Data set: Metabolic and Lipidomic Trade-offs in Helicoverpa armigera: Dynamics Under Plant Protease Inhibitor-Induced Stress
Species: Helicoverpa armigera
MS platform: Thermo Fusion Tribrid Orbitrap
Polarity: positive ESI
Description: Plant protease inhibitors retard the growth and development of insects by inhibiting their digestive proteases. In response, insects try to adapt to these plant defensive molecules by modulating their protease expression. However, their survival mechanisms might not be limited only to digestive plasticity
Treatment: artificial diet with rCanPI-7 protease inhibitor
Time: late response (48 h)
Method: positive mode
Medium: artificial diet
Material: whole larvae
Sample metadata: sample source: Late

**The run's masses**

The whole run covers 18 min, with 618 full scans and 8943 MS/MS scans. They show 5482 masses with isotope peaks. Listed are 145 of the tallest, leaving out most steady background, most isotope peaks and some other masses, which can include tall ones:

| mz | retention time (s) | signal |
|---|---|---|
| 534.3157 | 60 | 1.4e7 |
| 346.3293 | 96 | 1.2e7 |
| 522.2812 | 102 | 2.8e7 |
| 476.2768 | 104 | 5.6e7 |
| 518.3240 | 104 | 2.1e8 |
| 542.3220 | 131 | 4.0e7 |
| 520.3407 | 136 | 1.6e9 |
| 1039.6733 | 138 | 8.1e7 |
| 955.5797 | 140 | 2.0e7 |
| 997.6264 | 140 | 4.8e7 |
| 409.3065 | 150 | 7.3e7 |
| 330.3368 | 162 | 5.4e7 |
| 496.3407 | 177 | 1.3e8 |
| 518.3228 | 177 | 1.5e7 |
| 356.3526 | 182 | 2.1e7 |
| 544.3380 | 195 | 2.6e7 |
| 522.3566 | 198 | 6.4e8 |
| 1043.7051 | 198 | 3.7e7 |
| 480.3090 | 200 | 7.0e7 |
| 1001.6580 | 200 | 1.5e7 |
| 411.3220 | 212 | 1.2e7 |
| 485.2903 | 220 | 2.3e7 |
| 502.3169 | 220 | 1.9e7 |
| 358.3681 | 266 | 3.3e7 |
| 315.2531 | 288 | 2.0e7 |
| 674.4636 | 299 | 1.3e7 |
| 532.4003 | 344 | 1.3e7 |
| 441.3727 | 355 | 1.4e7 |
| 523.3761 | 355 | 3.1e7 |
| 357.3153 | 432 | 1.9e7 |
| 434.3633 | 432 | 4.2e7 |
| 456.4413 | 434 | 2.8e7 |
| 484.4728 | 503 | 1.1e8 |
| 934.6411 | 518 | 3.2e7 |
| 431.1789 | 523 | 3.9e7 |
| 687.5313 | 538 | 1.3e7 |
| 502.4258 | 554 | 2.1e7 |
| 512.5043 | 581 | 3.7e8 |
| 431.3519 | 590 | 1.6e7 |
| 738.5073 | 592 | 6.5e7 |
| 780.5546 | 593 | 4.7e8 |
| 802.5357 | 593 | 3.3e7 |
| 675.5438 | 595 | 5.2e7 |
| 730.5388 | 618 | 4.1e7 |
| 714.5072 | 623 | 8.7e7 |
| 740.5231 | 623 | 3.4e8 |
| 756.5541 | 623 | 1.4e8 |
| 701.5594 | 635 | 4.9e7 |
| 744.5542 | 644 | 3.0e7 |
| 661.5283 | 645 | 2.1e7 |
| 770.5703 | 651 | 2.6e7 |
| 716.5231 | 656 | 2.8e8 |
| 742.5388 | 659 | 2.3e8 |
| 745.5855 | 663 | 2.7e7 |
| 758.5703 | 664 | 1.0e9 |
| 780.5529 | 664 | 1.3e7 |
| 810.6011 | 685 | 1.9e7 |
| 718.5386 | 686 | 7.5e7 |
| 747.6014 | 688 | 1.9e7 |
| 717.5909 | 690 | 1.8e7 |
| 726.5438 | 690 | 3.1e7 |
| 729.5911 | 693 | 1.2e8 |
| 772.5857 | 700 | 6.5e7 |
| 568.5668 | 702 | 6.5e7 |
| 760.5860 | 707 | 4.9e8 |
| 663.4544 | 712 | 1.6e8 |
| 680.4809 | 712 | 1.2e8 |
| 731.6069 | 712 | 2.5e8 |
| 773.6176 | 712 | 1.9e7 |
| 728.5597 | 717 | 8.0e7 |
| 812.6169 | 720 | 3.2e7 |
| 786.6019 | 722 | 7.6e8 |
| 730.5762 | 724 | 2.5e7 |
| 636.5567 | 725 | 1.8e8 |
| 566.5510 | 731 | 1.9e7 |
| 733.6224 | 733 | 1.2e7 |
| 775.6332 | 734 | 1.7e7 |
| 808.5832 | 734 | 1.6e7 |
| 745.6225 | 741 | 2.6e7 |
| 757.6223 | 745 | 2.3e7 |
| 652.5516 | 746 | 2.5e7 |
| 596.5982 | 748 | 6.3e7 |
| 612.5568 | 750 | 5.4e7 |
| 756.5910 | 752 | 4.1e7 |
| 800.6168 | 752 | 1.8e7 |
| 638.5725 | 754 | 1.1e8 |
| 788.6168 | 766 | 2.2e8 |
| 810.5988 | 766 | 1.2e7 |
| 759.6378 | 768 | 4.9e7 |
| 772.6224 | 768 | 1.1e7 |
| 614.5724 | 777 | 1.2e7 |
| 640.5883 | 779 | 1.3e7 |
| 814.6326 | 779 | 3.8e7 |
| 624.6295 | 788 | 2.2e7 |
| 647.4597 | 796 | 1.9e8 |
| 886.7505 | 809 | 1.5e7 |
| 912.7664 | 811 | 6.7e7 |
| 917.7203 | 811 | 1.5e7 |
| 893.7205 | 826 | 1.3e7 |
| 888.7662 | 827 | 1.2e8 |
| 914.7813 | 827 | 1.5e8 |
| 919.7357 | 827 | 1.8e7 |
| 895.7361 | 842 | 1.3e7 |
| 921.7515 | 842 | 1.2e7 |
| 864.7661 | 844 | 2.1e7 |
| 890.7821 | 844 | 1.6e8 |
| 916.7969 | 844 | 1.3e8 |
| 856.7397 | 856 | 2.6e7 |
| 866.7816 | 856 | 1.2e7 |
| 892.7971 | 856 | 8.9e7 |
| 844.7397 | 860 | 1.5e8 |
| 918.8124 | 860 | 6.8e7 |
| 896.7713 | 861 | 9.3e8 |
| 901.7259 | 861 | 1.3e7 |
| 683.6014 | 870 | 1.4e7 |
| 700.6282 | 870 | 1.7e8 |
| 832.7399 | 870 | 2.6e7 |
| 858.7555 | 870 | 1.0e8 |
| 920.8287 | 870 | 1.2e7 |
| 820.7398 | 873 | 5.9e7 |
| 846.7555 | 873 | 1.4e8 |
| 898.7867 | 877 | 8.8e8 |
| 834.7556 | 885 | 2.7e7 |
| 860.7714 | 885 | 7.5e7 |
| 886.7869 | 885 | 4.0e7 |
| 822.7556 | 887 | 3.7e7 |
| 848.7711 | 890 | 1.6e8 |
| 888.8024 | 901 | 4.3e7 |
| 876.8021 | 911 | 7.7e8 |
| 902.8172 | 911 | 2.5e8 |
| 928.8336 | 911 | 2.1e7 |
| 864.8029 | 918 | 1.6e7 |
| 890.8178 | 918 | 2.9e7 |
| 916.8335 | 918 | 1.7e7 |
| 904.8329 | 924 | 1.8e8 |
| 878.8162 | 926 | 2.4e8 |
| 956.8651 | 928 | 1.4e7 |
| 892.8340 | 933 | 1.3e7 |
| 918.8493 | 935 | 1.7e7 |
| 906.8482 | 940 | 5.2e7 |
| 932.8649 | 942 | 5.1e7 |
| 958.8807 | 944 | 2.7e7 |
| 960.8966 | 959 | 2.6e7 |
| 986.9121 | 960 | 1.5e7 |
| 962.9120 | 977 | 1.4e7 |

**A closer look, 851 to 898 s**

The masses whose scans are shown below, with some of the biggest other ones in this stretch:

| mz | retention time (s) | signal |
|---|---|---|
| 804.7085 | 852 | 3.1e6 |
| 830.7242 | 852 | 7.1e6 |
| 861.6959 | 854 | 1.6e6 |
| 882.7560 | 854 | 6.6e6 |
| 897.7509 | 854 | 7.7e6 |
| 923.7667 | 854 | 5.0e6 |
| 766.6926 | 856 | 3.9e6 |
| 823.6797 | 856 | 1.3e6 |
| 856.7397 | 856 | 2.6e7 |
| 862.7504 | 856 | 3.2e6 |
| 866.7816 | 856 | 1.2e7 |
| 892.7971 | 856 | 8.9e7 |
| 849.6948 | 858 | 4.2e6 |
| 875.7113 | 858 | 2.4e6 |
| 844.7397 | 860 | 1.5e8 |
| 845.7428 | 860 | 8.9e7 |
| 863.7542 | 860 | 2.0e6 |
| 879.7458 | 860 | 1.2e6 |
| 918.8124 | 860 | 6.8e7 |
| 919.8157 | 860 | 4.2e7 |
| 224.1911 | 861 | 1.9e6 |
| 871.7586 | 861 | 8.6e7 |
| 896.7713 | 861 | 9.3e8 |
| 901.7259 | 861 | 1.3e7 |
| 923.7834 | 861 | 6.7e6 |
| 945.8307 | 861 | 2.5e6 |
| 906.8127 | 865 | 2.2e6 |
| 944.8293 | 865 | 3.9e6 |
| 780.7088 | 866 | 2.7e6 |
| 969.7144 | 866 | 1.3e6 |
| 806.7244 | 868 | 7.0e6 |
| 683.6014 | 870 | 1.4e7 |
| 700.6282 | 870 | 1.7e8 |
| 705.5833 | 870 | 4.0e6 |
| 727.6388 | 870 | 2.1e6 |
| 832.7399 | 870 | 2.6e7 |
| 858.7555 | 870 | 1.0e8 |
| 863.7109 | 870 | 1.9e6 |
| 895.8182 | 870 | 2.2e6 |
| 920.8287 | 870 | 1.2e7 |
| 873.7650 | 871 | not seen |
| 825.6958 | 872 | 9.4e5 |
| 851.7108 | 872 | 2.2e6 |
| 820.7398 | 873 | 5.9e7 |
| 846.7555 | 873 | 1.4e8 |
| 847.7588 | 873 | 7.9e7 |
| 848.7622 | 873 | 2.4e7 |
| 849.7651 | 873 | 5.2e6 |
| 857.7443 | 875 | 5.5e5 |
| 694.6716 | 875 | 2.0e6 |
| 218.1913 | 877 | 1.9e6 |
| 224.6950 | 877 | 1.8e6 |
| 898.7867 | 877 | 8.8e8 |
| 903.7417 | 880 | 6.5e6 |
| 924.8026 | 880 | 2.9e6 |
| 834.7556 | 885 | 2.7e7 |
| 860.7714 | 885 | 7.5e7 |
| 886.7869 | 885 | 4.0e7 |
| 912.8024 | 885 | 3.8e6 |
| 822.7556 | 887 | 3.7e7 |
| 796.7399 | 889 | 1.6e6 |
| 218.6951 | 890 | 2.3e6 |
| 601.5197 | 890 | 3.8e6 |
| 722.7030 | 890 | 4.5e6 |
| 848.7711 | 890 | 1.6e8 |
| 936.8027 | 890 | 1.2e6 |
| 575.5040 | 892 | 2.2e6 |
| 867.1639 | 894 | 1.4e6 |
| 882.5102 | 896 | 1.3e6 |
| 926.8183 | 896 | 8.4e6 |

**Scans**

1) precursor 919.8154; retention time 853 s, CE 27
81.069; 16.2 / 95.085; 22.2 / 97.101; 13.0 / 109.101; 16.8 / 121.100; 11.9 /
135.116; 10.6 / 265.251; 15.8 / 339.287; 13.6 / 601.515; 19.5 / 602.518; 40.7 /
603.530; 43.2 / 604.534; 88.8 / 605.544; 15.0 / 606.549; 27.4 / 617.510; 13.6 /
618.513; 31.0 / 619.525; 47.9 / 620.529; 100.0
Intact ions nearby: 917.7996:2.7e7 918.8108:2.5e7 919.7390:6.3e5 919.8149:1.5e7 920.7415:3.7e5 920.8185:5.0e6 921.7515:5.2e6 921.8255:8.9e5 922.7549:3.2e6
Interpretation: Ion formula probably C57H108NO7+. The selected precursor is its M+1 isotope peak.

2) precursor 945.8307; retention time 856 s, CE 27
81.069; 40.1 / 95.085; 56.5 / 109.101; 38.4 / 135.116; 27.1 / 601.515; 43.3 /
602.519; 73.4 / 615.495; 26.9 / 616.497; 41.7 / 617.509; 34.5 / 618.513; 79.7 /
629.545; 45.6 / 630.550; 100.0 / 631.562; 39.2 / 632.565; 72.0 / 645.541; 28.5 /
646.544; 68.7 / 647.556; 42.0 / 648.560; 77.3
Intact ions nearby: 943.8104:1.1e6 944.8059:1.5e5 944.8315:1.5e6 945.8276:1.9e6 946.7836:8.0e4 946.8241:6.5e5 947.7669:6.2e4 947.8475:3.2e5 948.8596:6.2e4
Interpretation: Ion formula C59H110NO7+; adduct and structure open. The selected precursor is its M+1 isotope peak. (p = 0.91)

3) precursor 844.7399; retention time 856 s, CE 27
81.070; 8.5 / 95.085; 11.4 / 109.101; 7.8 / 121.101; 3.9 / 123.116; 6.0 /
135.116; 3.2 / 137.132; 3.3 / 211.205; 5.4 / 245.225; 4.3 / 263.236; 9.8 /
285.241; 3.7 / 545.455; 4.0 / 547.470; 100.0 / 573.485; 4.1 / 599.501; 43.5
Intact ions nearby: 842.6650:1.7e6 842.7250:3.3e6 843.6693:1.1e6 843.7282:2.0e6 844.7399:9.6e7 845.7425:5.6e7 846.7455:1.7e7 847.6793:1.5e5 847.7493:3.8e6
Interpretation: triacylglycerol; TG 50:4; C53H94O6; [M+NH4]+.
Assigned peaks: 81.070: C6H9+ | 95.085: C7H11+ | 109.101: C8H13+ | 123.116: C9H15+ | 211.205: C14H27O+ | 245.225: C18H29+ | 263.236: C18H31O+ | 547.470: C35H63O4+ | 573.485: C37H65O4+ | 599.501: C39H67O4+

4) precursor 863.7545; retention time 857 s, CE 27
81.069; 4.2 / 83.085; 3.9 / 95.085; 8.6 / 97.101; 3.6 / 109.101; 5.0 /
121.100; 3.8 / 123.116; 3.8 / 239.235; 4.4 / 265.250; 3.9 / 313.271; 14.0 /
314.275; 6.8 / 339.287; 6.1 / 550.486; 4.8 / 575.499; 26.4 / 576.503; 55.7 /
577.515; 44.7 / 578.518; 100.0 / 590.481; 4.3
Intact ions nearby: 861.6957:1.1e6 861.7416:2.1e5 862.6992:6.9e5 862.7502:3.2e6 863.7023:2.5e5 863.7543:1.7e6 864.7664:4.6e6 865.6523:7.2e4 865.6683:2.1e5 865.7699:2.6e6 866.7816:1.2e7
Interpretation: Ion formula C53H100NO7+; adduct and structure open. The selected precursor is its M+1 isotope peak.

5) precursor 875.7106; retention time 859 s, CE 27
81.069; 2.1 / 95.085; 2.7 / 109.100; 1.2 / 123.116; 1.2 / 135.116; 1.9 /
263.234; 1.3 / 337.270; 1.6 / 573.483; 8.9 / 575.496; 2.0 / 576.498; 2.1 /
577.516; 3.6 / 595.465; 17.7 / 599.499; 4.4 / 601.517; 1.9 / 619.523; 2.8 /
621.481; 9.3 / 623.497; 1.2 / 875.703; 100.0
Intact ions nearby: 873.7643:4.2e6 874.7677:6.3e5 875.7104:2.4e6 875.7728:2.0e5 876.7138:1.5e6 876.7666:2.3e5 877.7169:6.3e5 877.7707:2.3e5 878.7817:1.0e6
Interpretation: Ion formula probably C55H96NaO6+.
Assigned peaks: 81.069: C6H9+ | 95.085: C7H11+ | 109.100: C8H13+ | 123.116: C9H15+ | 135.116: C10H15+ | 263.234: C18H31O+ | 575.496: C35H68NaO4+ | 595.465: C37H64NaO4+ | 601.517: C39H69O4+ | 619.523: C37H72NaO5+ | 621.481: C39H66NaO4+ | 875.703: C55H96NaO6+ (precursor)

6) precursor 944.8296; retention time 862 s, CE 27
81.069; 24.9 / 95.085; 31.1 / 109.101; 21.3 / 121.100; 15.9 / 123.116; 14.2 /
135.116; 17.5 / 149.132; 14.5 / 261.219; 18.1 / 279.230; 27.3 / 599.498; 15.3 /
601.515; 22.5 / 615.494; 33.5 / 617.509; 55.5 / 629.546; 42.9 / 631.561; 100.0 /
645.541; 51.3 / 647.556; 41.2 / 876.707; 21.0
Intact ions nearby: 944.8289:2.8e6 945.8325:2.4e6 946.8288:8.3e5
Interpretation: Ion formula probably C59H110NO7+.
Assigned peaks: 81.069: C6H9+ | 95.085: C7H11+ | 109.101: C8H13+ | 121.100: C9H13+ | 123.116: C9H15+ | 135.116: C10H15+ | 149.132: C11H17+ | 261.219: C18H29O+ | 279.230: C18H31O2+ | 599.498: C39H67O4+ | 601.515: C39H69O4+ | 615.494: C39H67O5+ | 617.509: C39H69O5+ | 629.546: C41H73O4+ | 631.561: C41H75O4+ | 645.541: C41H73O5+ | 647.556: C41H75O5+

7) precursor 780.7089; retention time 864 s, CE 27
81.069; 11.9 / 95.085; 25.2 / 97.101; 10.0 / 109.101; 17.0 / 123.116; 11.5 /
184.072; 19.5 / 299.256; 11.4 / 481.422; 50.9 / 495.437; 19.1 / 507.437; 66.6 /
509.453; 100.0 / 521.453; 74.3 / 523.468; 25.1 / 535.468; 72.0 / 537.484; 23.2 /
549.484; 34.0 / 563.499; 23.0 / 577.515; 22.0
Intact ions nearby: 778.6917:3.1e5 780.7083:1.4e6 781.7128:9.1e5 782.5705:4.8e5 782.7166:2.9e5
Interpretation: Level 3: TG 45:1 | C48H90O6 | [M+NH4]+.
Assigned peaks: 81.069: C6H9+ | 95.085: C7H11+ | 97.101: C7H13+ | 109.101: C8H13+ | 123.116: C9H15+ | 299.256: C18H35O3+ | 481.422: C30H57O4+ | 495.437: C31H59O4+ | 507.437: C32H59O4+ | 509.453: C32H61O4+ | 521.453: C33H61O4+ | 523.468: C33H63O4+ | 535.468: C34H63O4+ | 537.484: C34H65O4+ | 549.484: C35H65O4+ | 563.499: C36H67O4+ | 577.515: C37H69O4+

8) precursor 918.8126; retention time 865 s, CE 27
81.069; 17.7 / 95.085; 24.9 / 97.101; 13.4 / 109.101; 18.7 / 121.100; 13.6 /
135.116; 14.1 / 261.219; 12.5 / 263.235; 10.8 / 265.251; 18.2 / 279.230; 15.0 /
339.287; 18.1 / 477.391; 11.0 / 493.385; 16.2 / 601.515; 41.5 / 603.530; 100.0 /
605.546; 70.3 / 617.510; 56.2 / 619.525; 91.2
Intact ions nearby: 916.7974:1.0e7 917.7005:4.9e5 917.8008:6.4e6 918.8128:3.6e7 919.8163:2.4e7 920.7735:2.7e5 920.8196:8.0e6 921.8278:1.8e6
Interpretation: C57H108NO7+; most likely C57H104O7 as [M+NH4]+. No structure assigned. (p = 0.98).
Assigned peaks: 81.069: C6H9+ | 95.085: C7H11+ | 97.101: C7H13+ | 109.101: C8H13+ | 121.100: C9H13+ | 135.116: C10H15+ | 261.219: C18H29O+ | 263.235: C18H31O+ | 265.251: C18H33O+ | 279.230: C18H31O2+ | 339.287: C21H39O3+ | 477.391: C30H53O4+ | 493.385: C30H53O5+ | 601.515: C39H69O4+ | 603.530: C39H71O4+ | 605.546: C39H73O4+ | 617.510: C39H69O5+ | 619.525: C39H71O5+

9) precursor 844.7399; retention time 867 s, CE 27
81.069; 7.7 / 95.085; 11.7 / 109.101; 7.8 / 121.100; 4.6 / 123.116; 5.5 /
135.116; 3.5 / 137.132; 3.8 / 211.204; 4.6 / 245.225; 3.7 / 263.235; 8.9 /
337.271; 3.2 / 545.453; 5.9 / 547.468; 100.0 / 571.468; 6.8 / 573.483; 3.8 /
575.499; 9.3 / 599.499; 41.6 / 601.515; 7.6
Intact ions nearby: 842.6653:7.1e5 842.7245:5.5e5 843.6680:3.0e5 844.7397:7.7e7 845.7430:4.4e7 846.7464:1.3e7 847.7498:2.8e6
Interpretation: Lipid: TG 50:4 (C53H94O6, [M+NH4]+).
Assigned peaks: 81.069: C6H9+ | 95.085: C7H11+ | 109.101: C8H13+ | 121.100: C9H13+ | 123.116: C9H15+ | 211.204: C14H27O+ | 263.235: C18H31O+ | 545.453: C35H61O4+ | 547.468: C35H63O4+ | 571.468: C37H63O4+ | 575.499: C37H67O4+ | 599.499: C39H67O4+ | 601.515: C39H69O4+

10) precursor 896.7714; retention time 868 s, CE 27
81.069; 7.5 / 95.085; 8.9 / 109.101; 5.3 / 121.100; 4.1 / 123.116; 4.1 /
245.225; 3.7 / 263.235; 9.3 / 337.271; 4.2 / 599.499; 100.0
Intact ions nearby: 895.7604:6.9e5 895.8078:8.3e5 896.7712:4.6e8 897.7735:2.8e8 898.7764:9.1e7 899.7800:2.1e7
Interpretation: triacylglycerol; TG 54:6; C57H98O6; [M+NH4]+.
Assigned peaks: 81.069: C6H9+ | 95.085: C7H11+ | 109.101: C8H13+ | 121.100: C9H13+ | 123.116: C9H15+ | 263.235: C18H31O+ | 337.271: C21H37O3+ | 599.499: C39H67O4+

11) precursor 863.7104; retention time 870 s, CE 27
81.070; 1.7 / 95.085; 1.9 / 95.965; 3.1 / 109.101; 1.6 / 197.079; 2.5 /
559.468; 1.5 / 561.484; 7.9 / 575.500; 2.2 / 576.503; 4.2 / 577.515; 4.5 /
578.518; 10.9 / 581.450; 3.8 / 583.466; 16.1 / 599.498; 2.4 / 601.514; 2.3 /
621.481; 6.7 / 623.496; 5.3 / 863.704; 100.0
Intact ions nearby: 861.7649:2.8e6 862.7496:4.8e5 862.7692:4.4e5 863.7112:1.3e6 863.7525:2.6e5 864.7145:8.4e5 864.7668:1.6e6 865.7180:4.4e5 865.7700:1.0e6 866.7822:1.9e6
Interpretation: C54H96NaO6+; most likely C54H96O6 as [M+Na]+. No structure assigned. (p = 0.94).
Assigned peaks: 81.070: C6H9+ | 95.085: C7H11+ | 109.101: C8H13+ | 197.079: C10H13O4+ | 581.450: C36H62NaO4+ | 583.466: C36H64NaO4+ | 621.481: C39H66NaO4+ | 623.496: C39H68NaO4+ | 863.704: C54H96NaO6+ (precursor)

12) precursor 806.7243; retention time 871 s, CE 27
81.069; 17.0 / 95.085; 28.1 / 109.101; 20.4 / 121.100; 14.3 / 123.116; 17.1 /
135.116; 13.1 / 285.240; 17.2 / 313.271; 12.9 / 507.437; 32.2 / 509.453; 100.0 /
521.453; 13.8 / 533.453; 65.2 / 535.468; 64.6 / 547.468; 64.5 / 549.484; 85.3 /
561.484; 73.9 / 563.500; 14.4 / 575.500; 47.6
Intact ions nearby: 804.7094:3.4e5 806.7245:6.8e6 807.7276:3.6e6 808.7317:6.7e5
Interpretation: Lipid: TG 47:2 (C50H92O6, [M+NH4]+).
Assigned peaks: 81.069: C6H9+ | 95.085: C7H11+ | 109.101: C8H13+ | 121.100: C9H13+ | 123.116: C9H15+ | 135.116: C10H15+ | 285.240: C17H33O3+ | 313.271: C19H37O3+ | 507.437: C32H59O4+ | 509.453: C32H61O4+ | 521.453: C33H61O4+ | 533.453: C34H61O4+ | 535.468: C34H63O4+ | 547.468: C35H63O4+ | 549.484: C35H65O4+ | 561.484: C36H65O4+ | 563.500: C36H67O4+ | 575.500: C37H67O4+

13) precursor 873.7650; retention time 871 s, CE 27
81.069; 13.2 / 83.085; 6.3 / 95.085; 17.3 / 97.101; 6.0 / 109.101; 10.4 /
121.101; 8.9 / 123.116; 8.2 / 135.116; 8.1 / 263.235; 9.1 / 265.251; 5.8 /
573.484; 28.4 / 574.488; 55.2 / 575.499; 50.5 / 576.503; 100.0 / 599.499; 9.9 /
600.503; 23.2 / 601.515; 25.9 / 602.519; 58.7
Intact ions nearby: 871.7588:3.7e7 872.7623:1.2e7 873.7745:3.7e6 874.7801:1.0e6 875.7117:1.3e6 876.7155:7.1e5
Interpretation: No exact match. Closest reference: TG 50:4 ([M+NH4]+ 844.7389), shifted by +29.0265 (+CH3N). Formula C54H97NO6, [M+NH4]+. The scaffold is a hypothesis.
Assigned peaks: 95.085: C7H11+ | 97.101: C7H13+ | 109.101: C8H13+ | 121.101: C9H13+ | 123.116: C9H15+ | 135.116: C10H15+ | 263.235: C18H31O+ | 265.251: C18H33O+ | 573.484: C37H65O4+ | 575.499: C37H67O4+ | 599.499: C39H67O4+ | 601.515: C39H69O4+

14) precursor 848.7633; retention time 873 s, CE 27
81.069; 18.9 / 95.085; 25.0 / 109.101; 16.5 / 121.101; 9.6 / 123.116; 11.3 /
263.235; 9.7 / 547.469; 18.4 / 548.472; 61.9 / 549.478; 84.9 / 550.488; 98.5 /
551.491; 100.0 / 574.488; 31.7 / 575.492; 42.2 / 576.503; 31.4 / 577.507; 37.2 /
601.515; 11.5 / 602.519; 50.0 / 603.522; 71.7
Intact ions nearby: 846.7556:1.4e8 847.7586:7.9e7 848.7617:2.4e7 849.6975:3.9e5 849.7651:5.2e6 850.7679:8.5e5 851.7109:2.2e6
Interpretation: Ion formula probably C53H100NO6+. The selected precursor is its M+2 isotope peak.

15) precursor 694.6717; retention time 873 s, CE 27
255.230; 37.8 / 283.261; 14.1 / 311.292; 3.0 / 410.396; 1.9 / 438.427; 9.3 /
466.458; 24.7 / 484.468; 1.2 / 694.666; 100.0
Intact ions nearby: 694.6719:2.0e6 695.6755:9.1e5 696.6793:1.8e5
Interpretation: Ion formula probably C44H88NO4+. (p = 0.68). Class: Fatty Acyls.
Assigned peaks: 255.230: C16H31O2+ | 283.261: C18H35O2+ | 311.292: C20H39O2+ | 410.396: C26H52NO2+ | 438.427: C28H56NO2+ | 466.458: C30H60NO2+ | 694.666: C44H88NO4+ (precursor)

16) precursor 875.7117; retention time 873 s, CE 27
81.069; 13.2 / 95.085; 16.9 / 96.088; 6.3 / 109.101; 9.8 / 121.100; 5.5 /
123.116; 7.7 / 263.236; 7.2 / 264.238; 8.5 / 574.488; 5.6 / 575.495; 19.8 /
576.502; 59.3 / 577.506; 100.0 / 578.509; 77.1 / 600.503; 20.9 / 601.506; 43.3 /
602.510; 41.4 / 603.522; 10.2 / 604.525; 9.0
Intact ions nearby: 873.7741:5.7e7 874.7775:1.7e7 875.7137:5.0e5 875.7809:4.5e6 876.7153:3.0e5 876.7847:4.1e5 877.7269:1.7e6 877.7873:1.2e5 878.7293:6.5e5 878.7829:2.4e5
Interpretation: Ion formula C55H96NaO6+; adduct and structure open. This scan alone may not settle the call. Some main peaks are unassigned, so the spectrum may be mixed. The spectrum may be mixed.

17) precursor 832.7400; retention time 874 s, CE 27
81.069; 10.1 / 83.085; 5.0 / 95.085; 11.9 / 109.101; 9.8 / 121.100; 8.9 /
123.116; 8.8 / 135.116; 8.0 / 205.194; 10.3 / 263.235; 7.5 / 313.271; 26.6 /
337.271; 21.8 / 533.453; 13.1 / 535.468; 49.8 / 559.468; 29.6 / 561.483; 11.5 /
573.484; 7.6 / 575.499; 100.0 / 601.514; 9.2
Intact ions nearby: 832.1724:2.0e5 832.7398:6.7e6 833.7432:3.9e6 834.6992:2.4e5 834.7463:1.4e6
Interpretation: Level 3: TG 49:3 | C52H94O6 | [M+NH4]+.
Assigned peaks: 81.069: C6H9+ | 83.085: C6H11+ | 95.085: C7H11+ | 109.101: C8H13+ | 121.100: C9H13+ | 123.116: C9H15+ | 135.116: C10H15+ | 205.194: C15H25+ | 263.235: C18H31O+ | 313.271: C19H37O3+ | 337.271: C21H37O3+ | 533.453: C34H61O4+ | 535.468: C34H63O4+ | 559.468: C36H63O4+ | 561.483: C36H65O4+ | 573.484: C37H65O4+ | 575.499: C37H67O4+ | 601.514: C39H69O4+

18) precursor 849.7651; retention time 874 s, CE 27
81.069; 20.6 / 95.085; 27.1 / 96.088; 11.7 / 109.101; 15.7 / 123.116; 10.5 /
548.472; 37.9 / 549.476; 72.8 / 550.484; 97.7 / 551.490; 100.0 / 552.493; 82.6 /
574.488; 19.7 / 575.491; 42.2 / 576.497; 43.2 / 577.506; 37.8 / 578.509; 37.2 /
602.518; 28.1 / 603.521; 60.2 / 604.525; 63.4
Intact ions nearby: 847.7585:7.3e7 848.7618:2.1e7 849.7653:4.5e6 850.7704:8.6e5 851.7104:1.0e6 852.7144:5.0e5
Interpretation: Ion formula C52H101N2O6+; adduct and structure open. This ion alone may not settle the call.

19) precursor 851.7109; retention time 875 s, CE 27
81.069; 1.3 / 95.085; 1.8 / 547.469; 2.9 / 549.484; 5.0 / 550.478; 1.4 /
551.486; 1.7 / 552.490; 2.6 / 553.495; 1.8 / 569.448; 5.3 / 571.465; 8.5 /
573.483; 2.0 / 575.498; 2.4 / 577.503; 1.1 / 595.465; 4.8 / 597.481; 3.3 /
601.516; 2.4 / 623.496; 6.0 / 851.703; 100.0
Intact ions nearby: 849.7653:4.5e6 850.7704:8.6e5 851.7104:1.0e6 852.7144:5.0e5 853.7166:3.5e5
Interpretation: C53H96NaO6+; most likely C53H96O6 as [M+Na]+. No structure assigned. (p = 0.97). Class: Glycerolipids.
Assigned peaks: 81.069: C6H9+ | 95.085: C7H11+ | 553.495: C38H65O2+ | 569.448: C35H62NaO4+ | 571.465: C35H64NaO4+ | 595.465: C37H64NaO4+ | 597.481: C37H66NaO4+ | 601.516: C39H69O4+ | 623.496: C39H68NaO4+ | 851.703: C53H96NaO6+ (precursor)

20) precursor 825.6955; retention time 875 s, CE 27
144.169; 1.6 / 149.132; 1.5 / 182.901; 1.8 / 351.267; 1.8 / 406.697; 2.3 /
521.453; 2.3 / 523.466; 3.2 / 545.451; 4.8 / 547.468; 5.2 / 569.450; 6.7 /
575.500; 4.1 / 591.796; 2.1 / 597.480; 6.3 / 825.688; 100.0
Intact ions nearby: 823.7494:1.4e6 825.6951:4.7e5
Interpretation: Ion formula probably C53H93O6+.

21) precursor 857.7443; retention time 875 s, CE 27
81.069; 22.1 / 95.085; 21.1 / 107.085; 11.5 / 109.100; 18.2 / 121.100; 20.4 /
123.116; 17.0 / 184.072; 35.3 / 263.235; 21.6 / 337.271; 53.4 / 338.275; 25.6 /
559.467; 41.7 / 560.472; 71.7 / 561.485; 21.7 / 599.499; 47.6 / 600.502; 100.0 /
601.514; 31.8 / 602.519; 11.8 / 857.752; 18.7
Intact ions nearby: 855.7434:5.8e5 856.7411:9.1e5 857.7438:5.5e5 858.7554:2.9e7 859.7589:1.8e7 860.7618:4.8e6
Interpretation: Low-mass fragments fit 123.116 C9H15+, 121.100 C9H13+, 109.100 C8H13+, 107.085 C8H11+, 95.085 C7H11+, 81.069 C6H9+. No confident formula. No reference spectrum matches.

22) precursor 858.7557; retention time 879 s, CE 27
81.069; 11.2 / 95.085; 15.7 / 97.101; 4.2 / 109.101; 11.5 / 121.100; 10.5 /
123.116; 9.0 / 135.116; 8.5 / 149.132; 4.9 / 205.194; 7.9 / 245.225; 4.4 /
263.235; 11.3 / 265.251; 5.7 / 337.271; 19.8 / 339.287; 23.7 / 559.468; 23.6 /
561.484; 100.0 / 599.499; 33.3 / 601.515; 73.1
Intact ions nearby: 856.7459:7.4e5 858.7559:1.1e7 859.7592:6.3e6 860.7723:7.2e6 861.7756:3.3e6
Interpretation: Appears at about the same time as scan 11, and the two masses fit one molecule, C54H96O6, as [M+Na]+ there and [M+NH4]+ here. Lipid: TG 51:4 (C54H96O6, [M+NH4]+).
Assigned peaks: 81.069: C6H9+ | 95.085: C7H11+ | 97.101: C7H13+ | 109.101: C8H13+ | 121.100: C9H13+ | 123.116: C9H15+ | 135.116: C10H15+ | 149.132: C11H17+ | 205.194: C15H25+ | 245.225: C18H29+ | 263.235: C18H31O+ | 265.251: C18H33O+ | 337.271: C21H37O3+ | 339.287: C21H39O3+ | 559.468: C36H63O4+ | 561.484: C36H65O4+ | 599.499: C39H67O4+ | 601.515: C39H69O4+

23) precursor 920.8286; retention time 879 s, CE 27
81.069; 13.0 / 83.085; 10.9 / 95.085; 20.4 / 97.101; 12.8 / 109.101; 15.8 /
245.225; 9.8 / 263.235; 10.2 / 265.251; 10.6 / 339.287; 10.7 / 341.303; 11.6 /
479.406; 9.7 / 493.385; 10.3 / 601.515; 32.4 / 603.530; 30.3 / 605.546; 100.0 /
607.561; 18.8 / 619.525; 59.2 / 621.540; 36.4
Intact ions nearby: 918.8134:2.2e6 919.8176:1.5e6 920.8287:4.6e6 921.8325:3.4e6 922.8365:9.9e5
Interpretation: Ion formula probably C57H110NO7+.
Assigned peaks: 81.069: C6H9+ | 83.085: C6H11+ | 95.085: C7H11+ | 97.101: C7H13+ | 109.101: C8H13+ | 245.225: C18H29+ | 263.235: C18H31O+ | 265.251: C18H33O+ | 339.287: C21H39O3+ | 341.303: C21H41O3+ | 479.406: C30H55O4+ | 493.385: C30H53O5+ | 603.530: C39H71O4+ | 605.546: C39H73O4+ | 607.561: C39H75O4+ | 619.525: C39H71O5+ | 621.540: C39H73O5+

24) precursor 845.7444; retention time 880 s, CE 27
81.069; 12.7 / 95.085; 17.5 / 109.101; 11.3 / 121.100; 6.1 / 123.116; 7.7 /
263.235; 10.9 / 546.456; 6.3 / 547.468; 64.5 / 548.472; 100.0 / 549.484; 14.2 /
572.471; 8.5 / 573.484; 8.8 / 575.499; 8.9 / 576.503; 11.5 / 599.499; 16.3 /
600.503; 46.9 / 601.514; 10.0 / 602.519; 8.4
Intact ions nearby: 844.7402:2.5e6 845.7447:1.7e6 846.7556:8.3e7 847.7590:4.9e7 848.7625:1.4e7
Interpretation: Ion formula C53H98NO6+; adduct and structure open. The selected precursor is its M+1 isotope peak.

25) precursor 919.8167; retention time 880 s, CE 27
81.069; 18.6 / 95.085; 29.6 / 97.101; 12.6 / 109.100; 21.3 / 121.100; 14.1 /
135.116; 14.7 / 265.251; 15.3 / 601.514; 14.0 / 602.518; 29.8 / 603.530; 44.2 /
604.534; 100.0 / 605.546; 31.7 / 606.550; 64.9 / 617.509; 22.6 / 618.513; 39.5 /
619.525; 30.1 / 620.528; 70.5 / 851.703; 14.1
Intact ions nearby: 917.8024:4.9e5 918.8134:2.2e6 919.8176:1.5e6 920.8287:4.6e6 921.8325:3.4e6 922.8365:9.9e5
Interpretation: Ion formula C57H108NO7+; adduct and structure open. The selected precursor is its M+1 isotope peak.

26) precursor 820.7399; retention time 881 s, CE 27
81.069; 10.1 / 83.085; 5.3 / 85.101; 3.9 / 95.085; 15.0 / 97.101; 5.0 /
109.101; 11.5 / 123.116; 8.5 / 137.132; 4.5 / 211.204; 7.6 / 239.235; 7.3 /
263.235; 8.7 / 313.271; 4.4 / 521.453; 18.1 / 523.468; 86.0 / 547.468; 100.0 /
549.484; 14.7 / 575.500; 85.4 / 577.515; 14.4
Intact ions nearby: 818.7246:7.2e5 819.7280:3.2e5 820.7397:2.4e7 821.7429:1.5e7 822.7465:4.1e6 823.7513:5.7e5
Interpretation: Lipid: TG 48:2 (C51H94O6, [M+NH4]+).
Assigned peaks: 81.069: C6H9+ | 83.085: C6H11+ | 95.085: C7H11+ | 97.101: C7H13+ | 109.101: C8H13+ | 123.116: C9H15+ | 137.132: C10H17+ | 211.204: C14H27O+ | 239.235: C16H31O+ | 263.235: C18H31O+ | 313.271: C19H37O3+ | 521.453: C33H61O4+ | 523.468: C33H63O4+ | 547.468: C35H63O4+ | 549.484: C35H65O4+ | 575.500: C37H67O4+ | 577.515: C37H69O4+

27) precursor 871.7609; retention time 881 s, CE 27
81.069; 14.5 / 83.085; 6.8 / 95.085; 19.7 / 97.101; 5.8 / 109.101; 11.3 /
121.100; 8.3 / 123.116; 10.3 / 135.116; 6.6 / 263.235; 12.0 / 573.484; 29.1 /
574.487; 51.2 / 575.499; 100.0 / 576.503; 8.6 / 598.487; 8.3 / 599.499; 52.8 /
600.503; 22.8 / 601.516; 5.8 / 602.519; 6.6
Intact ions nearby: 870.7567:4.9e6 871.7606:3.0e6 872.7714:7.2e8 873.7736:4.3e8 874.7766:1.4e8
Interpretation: Ion formula probably C55H100NO6+.

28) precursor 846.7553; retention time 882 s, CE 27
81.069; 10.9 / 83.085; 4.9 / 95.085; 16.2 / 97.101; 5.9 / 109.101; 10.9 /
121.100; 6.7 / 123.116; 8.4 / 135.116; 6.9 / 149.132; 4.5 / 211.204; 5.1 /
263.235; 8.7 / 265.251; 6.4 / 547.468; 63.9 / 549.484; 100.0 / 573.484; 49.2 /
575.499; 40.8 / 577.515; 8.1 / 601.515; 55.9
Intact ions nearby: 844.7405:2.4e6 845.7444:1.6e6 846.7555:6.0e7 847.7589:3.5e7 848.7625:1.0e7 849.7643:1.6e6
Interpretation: Comes out with scan 19, and together they fit one molecule, C53H96O6, as [M+Na]+ there and [M+NH4]+ here. Lipid: TG 50:3 (C53H96O6, [M+NH4]+).
Assigned peaks: 81.069: C6H9+ | 83.085: C6H11+ | 95.085: C7H11+ | 97.101: C7H13+ | 109.101: C8H13+ | 121.100: C9H13+ | 123.116: C9H15+ | 135.116: C10H15+ | 149.132: C11H17+ | 211.204: C14H27O+ | 263.235: C18H31O+ | 265.251: C18H33O+ | 547.468: C35H63O4+ | 549.484: C35H65O4+ | 573.484: C37H65O4+ | 575.499: C37H67O4+ | 577.515: C37H69O4+ | 601.515: C39H69O4+

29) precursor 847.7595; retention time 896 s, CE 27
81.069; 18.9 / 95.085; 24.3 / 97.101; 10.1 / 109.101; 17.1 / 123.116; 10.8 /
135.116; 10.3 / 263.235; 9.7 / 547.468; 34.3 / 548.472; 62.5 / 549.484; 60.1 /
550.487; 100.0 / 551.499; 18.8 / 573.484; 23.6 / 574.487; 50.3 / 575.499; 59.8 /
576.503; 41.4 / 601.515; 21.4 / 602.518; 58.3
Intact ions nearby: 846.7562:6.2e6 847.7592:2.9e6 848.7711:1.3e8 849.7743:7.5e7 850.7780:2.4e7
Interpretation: Ion formula C53H100NO6+; adduct and structure open. The selected precursor is its M+1 isotope peak.

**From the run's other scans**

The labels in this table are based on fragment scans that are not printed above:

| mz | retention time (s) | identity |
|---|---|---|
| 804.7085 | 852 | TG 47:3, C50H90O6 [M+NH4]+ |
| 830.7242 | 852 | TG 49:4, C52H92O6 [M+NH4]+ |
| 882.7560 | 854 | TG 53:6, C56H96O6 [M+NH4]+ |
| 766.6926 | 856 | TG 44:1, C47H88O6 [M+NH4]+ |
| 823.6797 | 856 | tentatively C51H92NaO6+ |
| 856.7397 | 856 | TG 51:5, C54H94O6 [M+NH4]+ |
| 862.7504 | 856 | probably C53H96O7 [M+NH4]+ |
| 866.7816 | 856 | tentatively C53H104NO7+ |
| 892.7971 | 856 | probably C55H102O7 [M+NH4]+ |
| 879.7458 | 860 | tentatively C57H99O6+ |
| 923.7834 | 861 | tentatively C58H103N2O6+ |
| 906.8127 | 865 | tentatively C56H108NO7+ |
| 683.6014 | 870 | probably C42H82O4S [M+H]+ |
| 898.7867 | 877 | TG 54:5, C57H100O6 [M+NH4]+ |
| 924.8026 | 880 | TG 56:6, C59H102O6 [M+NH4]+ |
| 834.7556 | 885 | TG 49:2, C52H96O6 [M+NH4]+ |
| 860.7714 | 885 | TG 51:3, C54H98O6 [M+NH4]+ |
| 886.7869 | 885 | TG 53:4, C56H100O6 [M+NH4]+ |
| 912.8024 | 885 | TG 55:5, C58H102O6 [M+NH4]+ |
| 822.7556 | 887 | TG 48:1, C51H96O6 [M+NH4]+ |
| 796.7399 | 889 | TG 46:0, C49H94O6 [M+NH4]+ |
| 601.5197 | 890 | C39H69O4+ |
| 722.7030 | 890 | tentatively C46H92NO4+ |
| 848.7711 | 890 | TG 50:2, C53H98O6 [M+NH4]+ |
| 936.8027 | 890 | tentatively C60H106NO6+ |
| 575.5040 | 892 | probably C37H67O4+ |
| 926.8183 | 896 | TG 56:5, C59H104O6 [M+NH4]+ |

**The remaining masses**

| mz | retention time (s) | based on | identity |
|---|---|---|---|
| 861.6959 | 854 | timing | probably [M+Na]+ of the molecule that gives 856.7397 (TG 51:5) |
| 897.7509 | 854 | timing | probably [M+Na]+ of the molecule that gives 892.7971 (C55H102O7) |
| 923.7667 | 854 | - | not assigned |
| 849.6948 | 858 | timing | probably [M+Na]+ of the molecule that gives 844.7397 (TG 50:4) |
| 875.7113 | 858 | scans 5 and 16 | tentatively C55H96NaO6+ |
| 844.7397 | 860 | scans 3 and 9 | TG 50:4, C53H94O6 [M+NH4]+ |
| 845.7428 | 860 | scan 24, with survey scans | probably an isotope peak of 844.7397 |
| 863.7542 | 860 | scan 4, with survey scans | probably an isotope peak of 862.7504 |
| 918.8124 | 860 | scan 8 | probably C57H104O7 [M+NH4]+ |
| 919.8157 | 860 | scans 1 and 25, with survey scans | probably an isotope peak of 918.8124 |
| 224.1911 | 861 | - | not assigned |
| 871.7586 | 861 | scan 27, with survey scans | probably an isotope peak of 870.7554 |
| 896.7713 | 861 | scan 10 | TG 54:6, C57H98O6 [M+NH4]+ |
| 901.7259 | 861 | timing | probably [M+Na]+ of the molecule that gives 896.7713 (TG 54:6) |
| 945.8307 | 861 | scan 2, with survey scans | probably an isotope peak of 944.8293 |
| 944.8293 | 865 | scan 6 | tentatively C59H110NO7+ |
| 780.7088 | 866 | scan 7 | TG 45:1, C48H90O6 [M+NH4]+ |
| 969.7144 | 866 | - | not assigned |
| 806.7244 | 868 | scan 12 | TG 47:2, C50H92O6 [M+NH4]+ |
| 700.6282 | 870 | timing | probably [M+NH4]+ of the molecule that gives 683.6014 (C42H82O4S) |
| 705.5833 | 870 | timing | probably [M+Na]+ of the molecule that gives 683.6014 (C42H82O4S) |
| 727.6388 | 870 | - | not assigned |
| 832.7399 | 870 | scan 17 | TG 49:3, C52H94O6 [M+NH4]+ |
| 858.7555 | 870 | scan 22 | TG 51:4, C54H96O6 [M+NH4]+ |
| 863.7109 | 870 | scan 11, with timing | probably [M+Na]+ of the molecule that gives 858.7555 (TG 51:4) |
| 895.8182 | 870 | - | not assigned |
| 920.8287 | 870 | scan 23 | tentatively C57H110NO7+ |
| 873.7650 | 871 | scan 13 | probably C54H97NO6 [M+NH4]+ (not in the survey scan, so doubtful) |
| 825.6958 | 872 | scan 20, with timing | tentatively C53H93O6+, though it may just be [M+Na]+ of the molecule that gives 820.7398 (TG 48:2) |
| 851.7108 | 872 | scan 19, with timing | probably [M+Na]+ of the molecule that gives 846.7555 (TG 50:3) |
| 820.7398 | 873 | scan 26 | TG 48:2, C51H94O6 [M+NH4]+ |
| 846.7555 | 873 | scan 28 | TG 50:3, C53H96O6 [M+NH4]+ |
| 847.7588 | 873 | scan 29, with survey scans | probably an isotope peak of 846.7555 |
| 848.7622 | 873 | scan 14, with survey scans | probably an isotope peak of 846.7555 |
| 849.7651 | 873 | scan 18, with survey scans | probably an isotope peak of 846.7555, and not the ion that its scan alone suggests |
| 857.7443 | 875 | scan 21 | not assigned |
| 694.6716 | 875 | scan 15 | tentatively C44H88NO4+ |
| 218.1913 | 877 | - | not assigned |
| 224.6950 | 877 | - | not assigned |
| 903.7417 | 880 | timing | probably [M+Na]+ of the molecule that gives 898.7867 (TG 54:5) |
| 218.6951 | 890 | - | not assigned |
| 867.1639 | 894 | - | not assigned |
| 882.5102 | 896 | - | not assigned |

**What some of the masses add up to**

- At 856 s, 2 masses probably come from one molecule, TG 51:5 (C54H94O6): 856.7397 [M+NH4]+ and 861.6959 [M+Na]+.
- At 856 s, 2 masses probably come from one molecule, C55H102O7: 892.7971 [M+NH4]+ and 897.7509 [M+Na]+.
- At 860 s, 2 masses probably come from one molecule, TG 50:4 (C53H94O6): 844.7397 [M+NH4]+ and 849.6948 [M+Na]+.
- At 861 s, 2 masses probably come from one molecule, TG 54:6 (C57H98O6): 896.7713 [M+NH4]+ and 901.7259 [M+Na]+.
- At 870 s, 2 masses probably come from one molecule, TG 51:4 (C54H96O6): 858.7555 [M+NH4]+ and 863.7109 [M+Na]+.
- At 870 s, 3 masses probably come from one molecule, C42H82O4S: 683.6014 [M+H]+, 705.5833 [M+Na]+ and 700.6282 [M+NH4]+.
- At 873 s, 2 masses probably come from one molecule, TG 50:3 (C53H96O6): 846.7555 [M+NH4]+ and 851.7108 [M+Na]+.
- At 877 s, 2 masses probably come from one molecule, TG 54:5 (C57H100O6): 898.7867 [M+NH4]+ and 903.7417 [M+Na]+.